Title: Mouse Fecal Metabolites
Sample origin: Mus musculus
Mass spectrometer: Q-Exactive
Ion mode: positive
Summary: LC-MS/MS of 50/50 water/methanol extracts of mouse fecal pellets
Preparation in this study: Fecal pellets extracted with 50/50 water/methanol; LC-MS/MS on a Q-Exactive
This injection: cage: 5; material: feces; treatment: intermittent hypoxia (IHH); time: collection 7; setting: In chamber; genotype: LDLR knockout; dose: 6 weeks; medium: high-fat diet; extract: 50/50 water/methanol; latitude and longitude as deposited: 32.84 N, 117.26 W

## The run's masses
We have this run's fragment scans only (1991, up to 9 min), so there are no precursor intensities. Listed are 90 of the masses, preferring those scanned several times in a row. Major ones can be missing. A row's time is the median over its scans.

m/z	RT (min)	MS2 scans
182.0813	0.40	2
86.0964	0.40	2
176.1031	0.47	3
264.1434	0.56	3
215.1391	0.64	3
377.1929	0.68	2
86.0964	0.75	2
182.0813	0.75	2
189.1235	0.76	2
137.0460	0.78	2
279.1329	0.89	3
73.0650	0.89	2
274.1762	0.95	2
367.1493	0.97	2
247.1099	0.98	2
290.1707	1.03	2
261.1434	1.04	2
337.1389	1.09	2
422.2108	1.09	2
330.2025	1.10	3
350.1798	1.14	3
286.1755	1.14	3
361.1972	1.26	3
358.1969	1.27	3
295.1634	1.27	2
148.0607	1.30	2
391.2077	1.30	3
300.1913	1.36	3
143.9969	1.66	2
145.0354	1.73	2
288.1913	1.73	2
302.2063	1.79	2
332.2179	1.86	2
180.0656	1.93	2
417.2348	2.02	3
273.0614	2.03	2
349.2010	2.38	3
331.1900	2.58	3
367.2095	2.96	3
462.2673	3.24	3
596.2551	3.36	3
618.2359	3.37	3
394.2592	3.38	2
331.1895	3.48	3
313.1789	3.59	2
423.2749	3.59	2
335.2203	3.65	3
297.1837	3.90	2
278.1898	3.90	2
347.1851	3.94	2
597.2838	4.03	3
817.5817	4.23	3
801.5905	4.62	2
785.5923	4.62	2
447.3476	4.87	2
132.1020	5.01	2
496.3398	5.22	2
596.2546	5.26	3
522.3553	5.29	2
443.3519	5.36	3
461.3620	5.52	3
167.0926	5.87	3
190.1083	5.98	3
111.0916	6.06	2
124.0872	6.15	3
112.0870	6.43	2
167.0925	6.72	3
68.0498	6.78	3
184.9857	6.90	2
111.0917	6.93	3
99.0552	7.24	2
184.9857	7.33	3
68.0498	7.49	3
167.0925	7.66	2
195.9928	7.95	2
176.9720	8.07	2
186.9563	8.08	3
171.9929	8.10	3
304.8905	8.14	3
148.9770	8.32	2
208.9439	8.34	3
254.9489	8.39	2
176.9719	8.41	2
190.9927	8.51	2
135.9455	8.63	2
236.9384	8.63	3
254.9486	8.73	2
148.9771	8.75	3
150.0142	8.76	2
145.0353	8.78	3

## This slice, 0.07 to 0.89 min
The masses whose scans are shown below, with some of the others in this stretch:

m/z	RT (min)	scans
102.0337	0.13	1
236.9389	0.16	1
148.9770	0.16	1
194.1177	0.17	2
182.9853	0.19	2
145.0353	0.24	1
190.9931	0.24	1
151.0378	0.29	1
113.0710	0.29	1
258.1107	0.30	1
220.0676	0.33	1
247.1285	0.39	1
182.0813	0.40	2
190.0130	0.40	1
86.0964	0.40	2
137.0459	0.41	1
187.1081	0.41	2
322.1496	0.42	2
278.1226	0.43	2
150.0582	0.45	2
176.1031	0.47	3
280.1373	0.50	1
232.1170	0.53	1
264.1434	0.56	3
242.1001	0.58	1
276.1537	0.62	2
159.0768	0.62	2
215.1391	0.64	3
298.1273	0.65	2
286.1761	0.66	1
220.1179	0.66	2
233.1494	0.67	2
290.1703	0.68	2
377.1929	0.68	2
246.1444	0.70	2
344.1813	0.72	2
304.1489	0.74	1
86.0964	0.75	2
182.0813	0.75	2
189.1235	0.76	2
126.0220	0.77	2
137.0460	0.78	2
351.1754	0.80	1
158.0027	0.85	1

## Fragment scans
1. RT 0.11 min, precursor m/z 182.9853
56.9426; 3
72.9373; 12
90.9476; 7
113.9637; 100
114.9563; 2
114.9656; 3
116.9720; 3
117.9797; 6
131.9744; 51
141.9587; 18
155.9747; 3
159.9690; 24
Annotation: Likely inorganic or metal-containing ion. Estimated probability 0.80.

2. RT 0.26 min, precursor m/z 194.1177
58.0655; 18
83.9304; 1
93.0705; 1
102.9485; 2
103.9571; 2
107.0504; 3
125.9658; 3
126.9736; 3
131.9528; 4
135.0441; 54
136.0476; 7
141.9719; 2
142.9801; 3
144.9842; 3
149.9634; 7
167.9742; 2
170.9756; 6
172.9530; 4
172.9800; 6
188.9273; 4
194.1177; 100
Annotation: Best ion formula, uncertain: C11H16NO2+. Estimated probability 0.66.
Assigned peaks: 58.0655: C3H8N+; 135.0441: C8H7O2+ (loss of C3H9N); 194.1177: C11H16NO2+ (precursor)
Ranked candidates for C11H16NO2 [M]+: (3-carboxyphenyl)methyl-trimethylazanium, C[N+](C)(C)Cc1cccc(C(=O)O)c1 (0.31); (4-carboxyphenyl)methyl-trimethylazanium, C[N+](C)(C)Cc1ccc(C(=O)O)cc1 (0.05); not listed (0.64)

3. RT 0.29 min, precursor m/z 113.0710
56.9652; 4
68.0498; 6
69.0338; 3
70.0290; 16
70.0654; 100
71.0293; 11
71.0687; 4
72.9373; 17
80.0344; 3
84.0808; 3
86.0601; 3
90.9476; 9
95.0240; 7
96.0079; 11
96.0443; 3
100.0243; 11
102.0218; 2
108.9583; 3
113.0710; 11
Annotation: Ion formula C5H9N2O+; adduct and structure open. May be an in-source fragment. Estimated probability 0.99.
Assigned peaks: 68.0498: C4H6N+ (loss of CH3NO); 70.0290: C3H4NO+ (loss of C2H5N); 70.0654: C4H8N+ (loss of HNCO); 113.0710: C5H9N2O+ (precursor)

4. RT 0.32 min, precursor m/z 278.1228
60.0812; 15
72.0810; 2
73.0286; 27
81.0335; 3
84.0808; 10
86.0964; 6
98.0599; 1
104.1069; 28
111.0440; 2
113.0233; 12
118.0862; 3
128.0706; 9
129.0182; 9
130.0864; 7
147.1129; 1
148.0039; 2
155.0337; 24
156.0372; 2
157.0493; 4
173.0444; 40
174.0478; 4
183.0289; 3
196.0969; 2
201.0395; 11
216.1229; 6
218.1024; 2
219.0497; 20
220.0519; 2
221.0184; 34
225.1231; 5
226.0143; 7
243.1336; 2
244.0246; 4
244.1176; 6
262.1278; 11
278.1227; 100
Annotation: Best ion formula, uncertain: C11H20NO7+. Estimated probability 0.88.
Assigned peaks: 60.0812: C3H10N+; 72.0810: C4H10N+; 73.0286: C3H5O2+; 81.0335: C5H5O+; 84.0808: C5H10N+; 86.0964: C5H12N+; 104.1069: C5H14NO+; 113.0233: C5H5O3+; 118.0862: C5H12NO2+; 128.0706: C6H10NO2+; 129.0182: C5H5O4+; 130.0864: C6H12NO2+; 157.0493: C7H9O4+; 173.0444: C7H9O5+; 183.0289: C8H7O5+; 196.0969: C10H14NO3+; 201.0395: C8H9O6+; 216.1229: C10H18NO4+ (loss of CH2O3); 219.0497: C8H11O7+ (loss of C3H9N); 278.1227: C11H20NO7+ (precursor)

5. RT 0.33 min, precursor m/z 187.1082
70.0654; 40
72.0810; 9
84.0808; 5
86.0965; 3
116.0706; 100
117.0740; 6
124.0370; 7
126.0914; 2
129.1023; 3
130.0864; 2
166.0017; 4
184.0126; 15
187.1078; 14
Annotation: Likely Alanyl-proline, CC(N)C(=O)N1CCCC1C(=O)O or a close isomer (C8H14N2O3, [M+H]+). Estimated probability 0.73. Likely class: Carboxylic acids and derivatives.
Assigned peaks: 70.0654: C4H8N+; 72.0810: C4H10N+; 84.0808: C5H10N+; 116.0706: C5H10NO2+ (loss of C3H5NO); 187.1078: C8H15N2O3+ (precursor)

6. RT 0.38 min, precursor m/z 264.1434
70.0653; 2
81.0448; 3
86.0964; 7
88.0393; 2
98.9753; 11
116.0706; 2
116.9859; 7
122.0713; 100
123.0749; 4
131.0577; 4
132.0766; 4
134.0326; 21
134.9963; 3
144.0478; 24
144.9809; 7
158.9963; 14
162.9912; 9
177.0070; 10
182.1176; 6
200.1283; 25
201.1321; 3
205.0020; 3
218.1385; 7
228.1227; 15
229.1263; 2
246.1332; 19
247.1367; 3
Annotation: Ion formula C11H22NO6+; adduct and structure open. This scan alone may not settle the call.

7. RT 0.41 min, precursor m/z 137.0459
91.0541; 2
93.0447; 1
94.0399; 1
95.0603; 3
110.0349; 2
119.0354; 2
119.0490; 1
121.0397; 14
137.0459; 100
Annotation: Ion C5H5N4O+, likely [M+H]+ of C5H4N4O; structure open.

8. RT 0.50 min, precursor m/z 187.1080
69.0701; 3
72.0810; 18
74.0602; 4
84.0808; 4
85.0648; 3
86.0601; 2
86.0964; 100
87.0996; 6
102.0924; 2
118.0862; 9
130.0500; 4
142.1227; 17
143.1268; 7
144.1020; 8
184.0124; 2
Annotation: Level 3: related to the [M+H]+ ion of gamma-Glutamyl-2-aminobutyric acid, CCC(NC(=O)CCC(N)C(=O)O)C(=O)O, with -CH2O2 (-46.0055 Da). 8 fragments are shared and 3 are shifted. So [M+H]+ of C8H14N2O3. The link is tentative.
Assigned peaks: 69.0701: C5H9+; 72.0810: C4H10N+; 74.0602: C3H8NO+; 84.0808: C5H10N+; 86.0964: C5H12N+; 118.0862: C5H12NO2+ (loss of C3H3NO); 130.0500: C5H8NO3+ (loss of C3H7N)

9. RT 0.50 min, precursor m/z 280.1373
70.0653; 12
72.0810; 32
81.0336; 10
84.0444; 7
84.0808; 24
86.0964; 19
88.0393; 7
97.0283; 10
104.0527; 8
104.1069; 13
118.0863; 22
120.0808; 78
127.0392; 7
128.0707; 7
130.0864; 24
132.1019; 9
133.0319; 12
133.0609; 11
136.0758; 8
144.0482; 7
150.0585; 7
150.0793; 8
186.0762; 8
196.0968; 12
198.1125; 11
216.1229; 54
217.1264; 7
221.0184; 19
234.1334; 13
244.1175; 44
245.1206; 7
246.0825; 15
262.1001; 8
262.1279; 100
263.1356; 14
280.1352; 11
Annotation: Ion C11H22NO7+, likely [M+H]+ of C11H21NO7; structure open. Estimated probability 0.91. Likely class: Carboxylic acids and derivatives.
Assigned peaks: 70.0653: C4H8N+; 72.0810: C4H10N+; 81.0336: C5H5O+; 84.0444: C4H6NO+; 84.0808: C5H10N+; 86.0964: C5H12N+; 88.0393: C3H6NO2+; 97.0283: C5H5O2+; 104.1069: C5H14NO+; 118.0863: C5H12NO2+; 120.0808: C8H10N+; 127.0392: C6H7O3+; 128.0707: C6H10NO2+; 130.0864: C6H12NO2+; 132.1019: C6H14NO2+; 136.0758: C8H10NO+; 186.0762: C8H12NO4+; 196.0968: C10H14NO3+; 198.1125: C10H16NO3+; 216.1229: C10H18NO4+ (loss of CH2O2 + H2O); 234.1334: C10H20NO5+ (loss of CH2O2); 244.1175: C11H18NO5+ (loss of 2 H2O); 262.1279: C11H20NO6+ (loss of H2O)
Ranked candidates for C11H21NO7 [M+H]+: N-(1-Deoxy-1-fructosyl)valine, CC(C)C(NCC1(O)OC(CO)C(O)C1O)C(=O)O (0.14); CC(C)C(NCC(=O)C(O)C(O)C(O)CO)C(=O)O (0.08); N-(1-deoxy-fructopyranos-1-yl)-valine betaine, CC(C)C(NCC1(O)OCC(O)C(O)C1O)C(=O)O (0.07); not listed (0.71)

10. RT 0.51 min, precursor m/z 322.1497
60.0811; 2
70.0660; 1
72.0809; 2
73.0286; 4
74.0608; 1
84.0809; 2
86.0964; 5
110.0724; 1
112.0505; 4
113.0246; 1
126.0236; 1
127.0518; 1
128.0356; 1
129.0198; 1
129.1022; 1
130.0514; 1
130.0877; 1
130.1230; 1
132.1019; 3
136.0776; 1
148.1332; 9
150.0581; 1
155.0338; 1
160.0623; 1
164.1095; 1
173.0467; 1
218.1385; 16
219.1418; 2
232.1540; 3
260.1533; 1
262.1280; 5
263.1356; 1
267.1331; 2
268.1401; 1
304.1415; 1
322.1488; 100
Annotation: Best ion formula, uncertain: C13H24NO8+. Estimated probability 0.76.
Assigned peaks: 60.0811: C3H10N+; 70.0660: C4H8N+; 72.0809: C4H10N+; 73.0286: C3H5O2+; 74.0608: C3H8NO+; 84.0809: C5H10N+; 86.0964: C5H12N+; 130.1230: C7H16NO+; 132.1019: C6H14NO2+; 148.1332: C7H18NO2+; 155.0338: C7H7O4+; 218.1385: C10H20NO4+; 232.1540: C11H22NO4+ (loss of C2H2O4); 262.1280: C11H20NO6+ (loss of C2H4O2); 268.1401: C10H22NO7+ (loss of C3H2O); 322.1488: C13H24NO8+ (precursor)

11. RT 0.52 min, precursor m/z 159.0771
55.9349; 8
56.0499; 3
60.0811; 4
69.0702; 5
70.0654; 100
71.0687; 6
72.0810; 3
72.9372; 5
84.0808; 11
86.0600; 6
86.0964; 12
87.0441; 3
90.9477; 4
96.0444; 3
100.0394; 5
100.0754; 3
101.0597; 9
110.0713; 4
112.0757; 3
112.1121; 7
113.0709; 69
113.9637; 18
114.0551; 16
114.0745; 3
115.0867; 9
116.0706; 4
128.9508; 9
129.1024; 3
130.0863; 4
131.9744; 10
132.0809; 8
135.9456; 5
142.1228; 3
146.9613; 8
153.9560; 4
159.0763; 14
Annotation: Ion C6H11N2O3+, likely [M+H]+ of C6H10N2O3; structure open. Estimated probability 0.80. Likely class: Carboxylic acids and derivatives.
Assigned peaks: 60.0811: C3H10N+ (loss of C3HNO3); 69.0702: C5H9+ (loss of CH2N2O3); 70.0654: C4H8N+ (loss of C2H3NO3); 84.0808: C5H10N+ (loss of CHNO3); 86.0600: C4H8NO+ (loss of C2H3NO2); 100.0394: C4H6NO2+ (loss of C2H5NO); 101.0597: C5H9O2+ (loss of CH2N2O); 113.0709: C5H9N2O+ (loss of CH2O2); 114.0551: C5H8NO2+ (loss of CH3NO); 115.0867: C5H11N2O+ (loss of CO2); 116.0706: C5H10NO2+ (loss of HNCO); 159.0763: C6H11N2O3+ (precursor)

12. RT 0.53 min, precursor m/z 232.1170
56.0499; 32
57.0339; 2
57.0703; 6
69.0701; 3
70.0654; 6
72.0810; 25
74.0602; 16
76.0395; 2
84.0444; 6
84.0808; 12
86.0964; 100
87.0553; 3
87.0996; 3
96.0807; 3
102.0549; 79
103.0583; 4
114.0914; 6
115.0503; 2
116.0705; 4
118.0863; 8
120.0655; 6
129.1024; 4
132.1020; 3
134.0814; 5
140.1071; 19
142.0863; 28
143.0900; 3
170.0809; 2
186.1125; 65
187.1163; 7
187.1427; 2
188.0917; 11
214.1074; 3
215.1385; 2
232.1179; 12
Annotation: Ion C10H18NO5+, likely [M+H]+ of C10H17NO5; structure open. Estimated probability 0.99. Likely class: Carboxylic acids and derivatives.
Assigned peaks: 56.0499: C3H6N+; 57.0703: C4H9+; 70.0654: C4H8N+; 72.0810: C4H10N+; 74.0602: C3H8NO+; 84.0444: C4H6NO+; 84.0808: C5H10N+; 86.0964: C5H12N+; 102.0549: C4H8NO2+; 114.0914: C6H12NO+; 116.0705: C5H10NO2+; 118.0863: C5H12NO2+; 120.0655: C4H10NO3+; 134.0814: C5H12NO3+ (loss of C5H6O2); 140.1071: C8H14NO+ (loss of C2H4O4); 142.0863: C7H12NO2+ (loss of C3H6O3); 186.1125: C9H16NO3+ (loss of CH2O2); 188.0917: C8H14NO4+ (loss of C2H4O); 232.1179: C10H18NO5+ (precursor)
Ranked candidates for C10H17NO5 [M+H]+: CCC(C)C(=O)C(=O)NC(C(=O)O)C(C)O (in silico) (0.09); CC(C)CC(=O)C(=O)NC(C(=O)O)C(C)O (in silico) (0.03); not listed (0.88)

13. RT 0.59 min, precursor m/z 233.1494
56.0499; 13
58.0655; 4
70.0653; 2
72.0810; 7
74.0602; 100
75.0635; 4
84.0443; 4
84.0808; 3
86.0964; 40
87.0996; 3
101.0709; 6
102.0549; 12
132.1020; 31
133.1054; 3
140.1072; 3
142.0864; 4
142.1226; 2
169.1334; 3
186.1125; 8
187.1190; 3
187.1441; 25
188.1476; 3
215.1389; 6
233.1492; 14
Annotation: Ion C10H21N2O4+, likely [M+H]+ of C10H20N2O4; structure open. Estimated probability 0.97. Likely class: Carboxylic acids and derivatives.
Assigned peaks: 56.0499: C3H6N+; 72.0810: C4H10N+; 74.0602: C3H8NO+; 86.0964: C5H12N+; 101.0709: C4H9N2O+; 102.0549: C4H8NO2+; 132.1020: C6H14NO2+; 186.1125: C9H16NO3+ (loss of CH5NO); 187.1441: C9H19N2O2+ (loss of CH2O2); 215.1389: C10H19N2O3+ (loss of H2O); 233.1492: C10H21N2O4+ (precursor)

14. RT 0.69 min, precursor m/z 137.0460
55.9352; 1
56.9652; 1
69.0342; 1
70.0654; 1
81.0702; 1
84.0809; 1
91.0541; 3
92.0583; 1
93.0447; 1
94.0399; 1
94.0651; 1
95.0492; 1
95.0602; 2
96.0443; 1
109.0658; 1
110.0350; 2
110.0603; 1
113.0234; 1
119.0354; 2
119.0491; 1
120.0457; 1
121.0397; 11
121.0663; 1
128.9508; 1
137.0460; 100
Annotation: Ion C5H5N4O+, likely [M+H]+ of C5H4N4O; structure open.

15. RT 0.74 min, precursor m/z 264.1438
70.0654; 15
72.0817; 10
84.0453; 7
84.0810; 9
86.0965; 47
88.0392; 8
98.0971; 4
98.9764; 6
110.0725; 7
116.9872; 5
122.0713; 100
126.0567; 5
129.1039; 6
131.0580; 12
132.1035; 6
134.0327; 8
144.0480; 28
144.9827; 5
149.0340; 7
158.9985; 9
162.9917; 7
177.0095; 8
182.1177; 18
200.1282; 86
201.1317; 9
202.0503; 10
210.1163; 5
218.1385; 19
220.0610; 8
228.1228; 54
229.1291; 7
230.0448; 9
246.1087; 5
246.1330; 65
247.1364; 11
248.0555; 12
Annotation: Best ion formula, uncertain: C11H22NO6+. Estimated probability 0.89.
Assigned peaks: 70.0654: C4H8N+; 72.0817: C4H10N+; 84.0453: C4H6NO+; 84.0810: C5H10N+; 86.0965: C5H12N+; 88.0392: C3H6NO2+; 98.0971: C6H12N+; 182.1177: C10H16NO2+; 200.1282: C10H18NO3+ (loss of CH2O2 + H2O); 218.1385: C10H20NO4+ (loss of CH2O2); 228.1228: C11H18NO4+ (loss of 2 H2O); 246.1330: C11H20NO5+ (loss of H2O)

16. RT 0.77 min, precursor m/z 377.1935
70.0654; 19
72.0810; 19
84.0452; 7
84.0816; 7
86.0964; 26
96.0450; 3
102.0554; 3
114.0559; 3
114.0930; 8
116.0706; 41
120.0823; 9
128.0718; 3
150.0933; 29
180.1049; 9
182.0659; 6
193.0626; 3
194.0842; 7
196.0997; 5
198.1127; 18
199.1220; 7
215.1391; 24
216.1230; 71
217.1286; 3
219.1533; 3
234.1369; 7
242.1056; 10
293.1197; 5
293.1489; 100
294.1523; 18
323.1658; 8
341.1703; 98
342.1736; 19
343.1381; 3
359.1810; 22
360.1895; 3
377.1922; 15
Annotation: Ion C16H29N2O8+, likely [M+H]+ of C16H28N2O8; structure open. Estimated probability 0.89. Likely class: Carboxylic acids and derivatives.
Assigned peaks: 70.0654: C4H8N+; 72.0810: C4H10N+; 84.0452: C4H6NO+; 84.0816: C5H10N+; 86.0964: C5H12N+; 116.0706: C5H10NO2+; 182.0659: C5H12NO6+; 198.1127: C10H16NO3+; 199.1220: C13H15N2+; 215.1391: C10H19N2O3+; 216.1230: C10H18NO4+; 293.1489: C15H21N2O4+; 341.1703: C16H25N2O6+ (loss of 2 H2O); 359.1810: C16H27N2O7+ (loss of H2O); 377.1922: C16H29N2O8+ (precursor)
Ranked candidates for C16H28N2O8 [M+H]+: CC(C)C(NCC(=O)C(O)C(O)C(O)CO)C(=O)N1CCCC1C(=O)O (in silico) (0.09); CC(C)C(NCC1(O)OC(CO)C(O)C1O)C(=O)N1CCCC1C(=O)O (in silico) (0.05); not listed (0.86)

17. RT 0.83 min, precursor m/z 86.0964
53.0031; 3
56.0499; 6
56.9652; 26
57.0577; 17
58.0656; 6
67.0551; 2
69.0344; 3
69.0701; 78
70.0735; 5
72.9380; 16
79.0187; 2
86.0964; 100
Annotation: Ion C5H12N+, likely [M+H]+ of C5H11N; structure open. This scan alone may not settle the call. Estimated probability 0.70.
Assigned peaks: 56.0499: C3H6N+ (loss of C2H6); 58.0656: C3H8N+ (loss of C2H4); 69.0701: C5H9+ (loss of NH3); 86.0964: C5H12N+ (precursor)
Ranked candidates for C5H11N [M+H]+: Piperidine, C1CCNCC1 (0.14); pentan-2-imine, CCCC(C)=N (0.06); not listed (0.80)

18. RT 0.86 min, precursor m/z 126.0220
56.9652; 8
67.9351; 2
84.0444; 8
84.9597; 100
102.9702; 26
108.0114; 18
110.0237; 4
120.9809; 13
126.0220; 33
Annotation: Ion formula C2H8NO3S+; adduct and structure open. Much of the strong signal is not assigned to this ion.

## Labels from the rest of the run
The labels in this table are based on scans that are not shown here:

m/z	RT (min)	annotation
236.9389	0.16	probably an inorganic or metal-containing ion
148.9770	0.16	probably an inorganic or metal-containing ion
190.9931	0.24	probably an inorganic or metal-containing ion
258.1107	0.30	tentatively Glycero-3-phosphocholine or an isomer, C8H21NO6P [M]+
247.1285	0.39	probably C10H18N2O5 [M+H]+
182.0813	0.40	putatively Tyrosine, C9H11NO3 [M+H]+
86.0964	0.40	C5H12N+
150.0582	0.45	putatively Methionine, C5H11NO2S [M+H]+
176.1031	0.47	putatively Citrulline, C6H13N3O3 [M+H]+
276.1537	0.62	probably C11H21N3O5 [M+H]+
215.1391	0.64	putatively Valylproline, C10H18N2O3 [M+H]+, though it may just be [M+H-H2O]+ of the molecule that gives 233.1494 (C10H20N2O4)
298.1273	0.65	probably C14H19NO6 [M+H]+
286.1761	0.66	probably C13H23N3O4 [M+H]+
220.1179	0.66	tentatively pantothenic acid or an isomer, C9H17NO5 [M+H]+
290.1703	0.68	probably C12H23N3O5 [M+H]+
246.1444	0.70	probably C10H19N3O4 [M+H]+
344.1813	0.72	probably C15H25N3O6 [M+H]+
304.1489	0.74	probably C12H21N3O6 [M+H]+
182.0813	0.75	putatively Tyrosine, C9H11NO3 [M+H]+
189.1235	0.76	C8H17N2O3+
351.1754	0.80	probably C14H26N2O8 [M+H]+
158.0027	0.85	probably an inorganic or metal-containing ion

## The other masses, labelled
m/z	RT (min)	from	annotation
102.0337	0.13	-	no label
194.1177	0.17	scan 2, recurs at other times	tentatively C11H16NO2+ (perhaps background, or a peak's tail)
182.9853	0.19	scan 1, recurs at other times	probably an inorganic or metal-containing ion (perhaps background, or a peak's tail)
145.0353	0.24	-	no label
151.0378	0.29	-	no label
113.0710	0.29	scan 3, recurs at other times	C5H9N2O+ (perhaps background, or a peak's tail)
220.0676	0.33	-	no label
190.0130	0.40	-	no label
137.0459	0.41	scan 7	probably C5H4N4O [M+H]+
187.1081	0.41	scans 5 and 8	likely Alanyl-proline or an isomer, C8H14N2O3 [M+H]+
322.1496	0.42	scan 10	tentatively C13H24NO8+
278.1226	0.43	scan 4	tentatively C11H20NO7+
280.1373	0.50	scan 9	probably C11H21NO7 [M+H]+
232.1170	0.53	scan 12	probably C10H17NO5 [M+H]+
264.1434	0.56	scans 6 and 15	probably C11H22NO6+
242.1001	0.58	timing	probably [M+Na]+ of the molecule that gives 220.1179 (tentatively pantothenic acid or an isomer)
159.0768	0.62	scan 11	probably C6H10N2O3 [M+H]+
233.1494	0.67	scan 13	probably C10H20N2O4 [M+H]+
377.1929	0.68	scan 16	probably C16H28N2O8 [M+H]+
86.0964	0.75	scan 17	probably C5H11N [M+H]+
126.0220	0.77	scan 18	probably C2H8NO3S+ (the spectrum may be mixed)
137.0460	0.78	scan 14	probably C5H4N4O [M+H]+

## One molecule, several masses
- At 0.66 min, 2 masses probably come from one molecule, tentatively pantothenic acid or an isomer (C9H17NO5): 220.1179 [M+H]+ and 242.1001 [M+Na]+.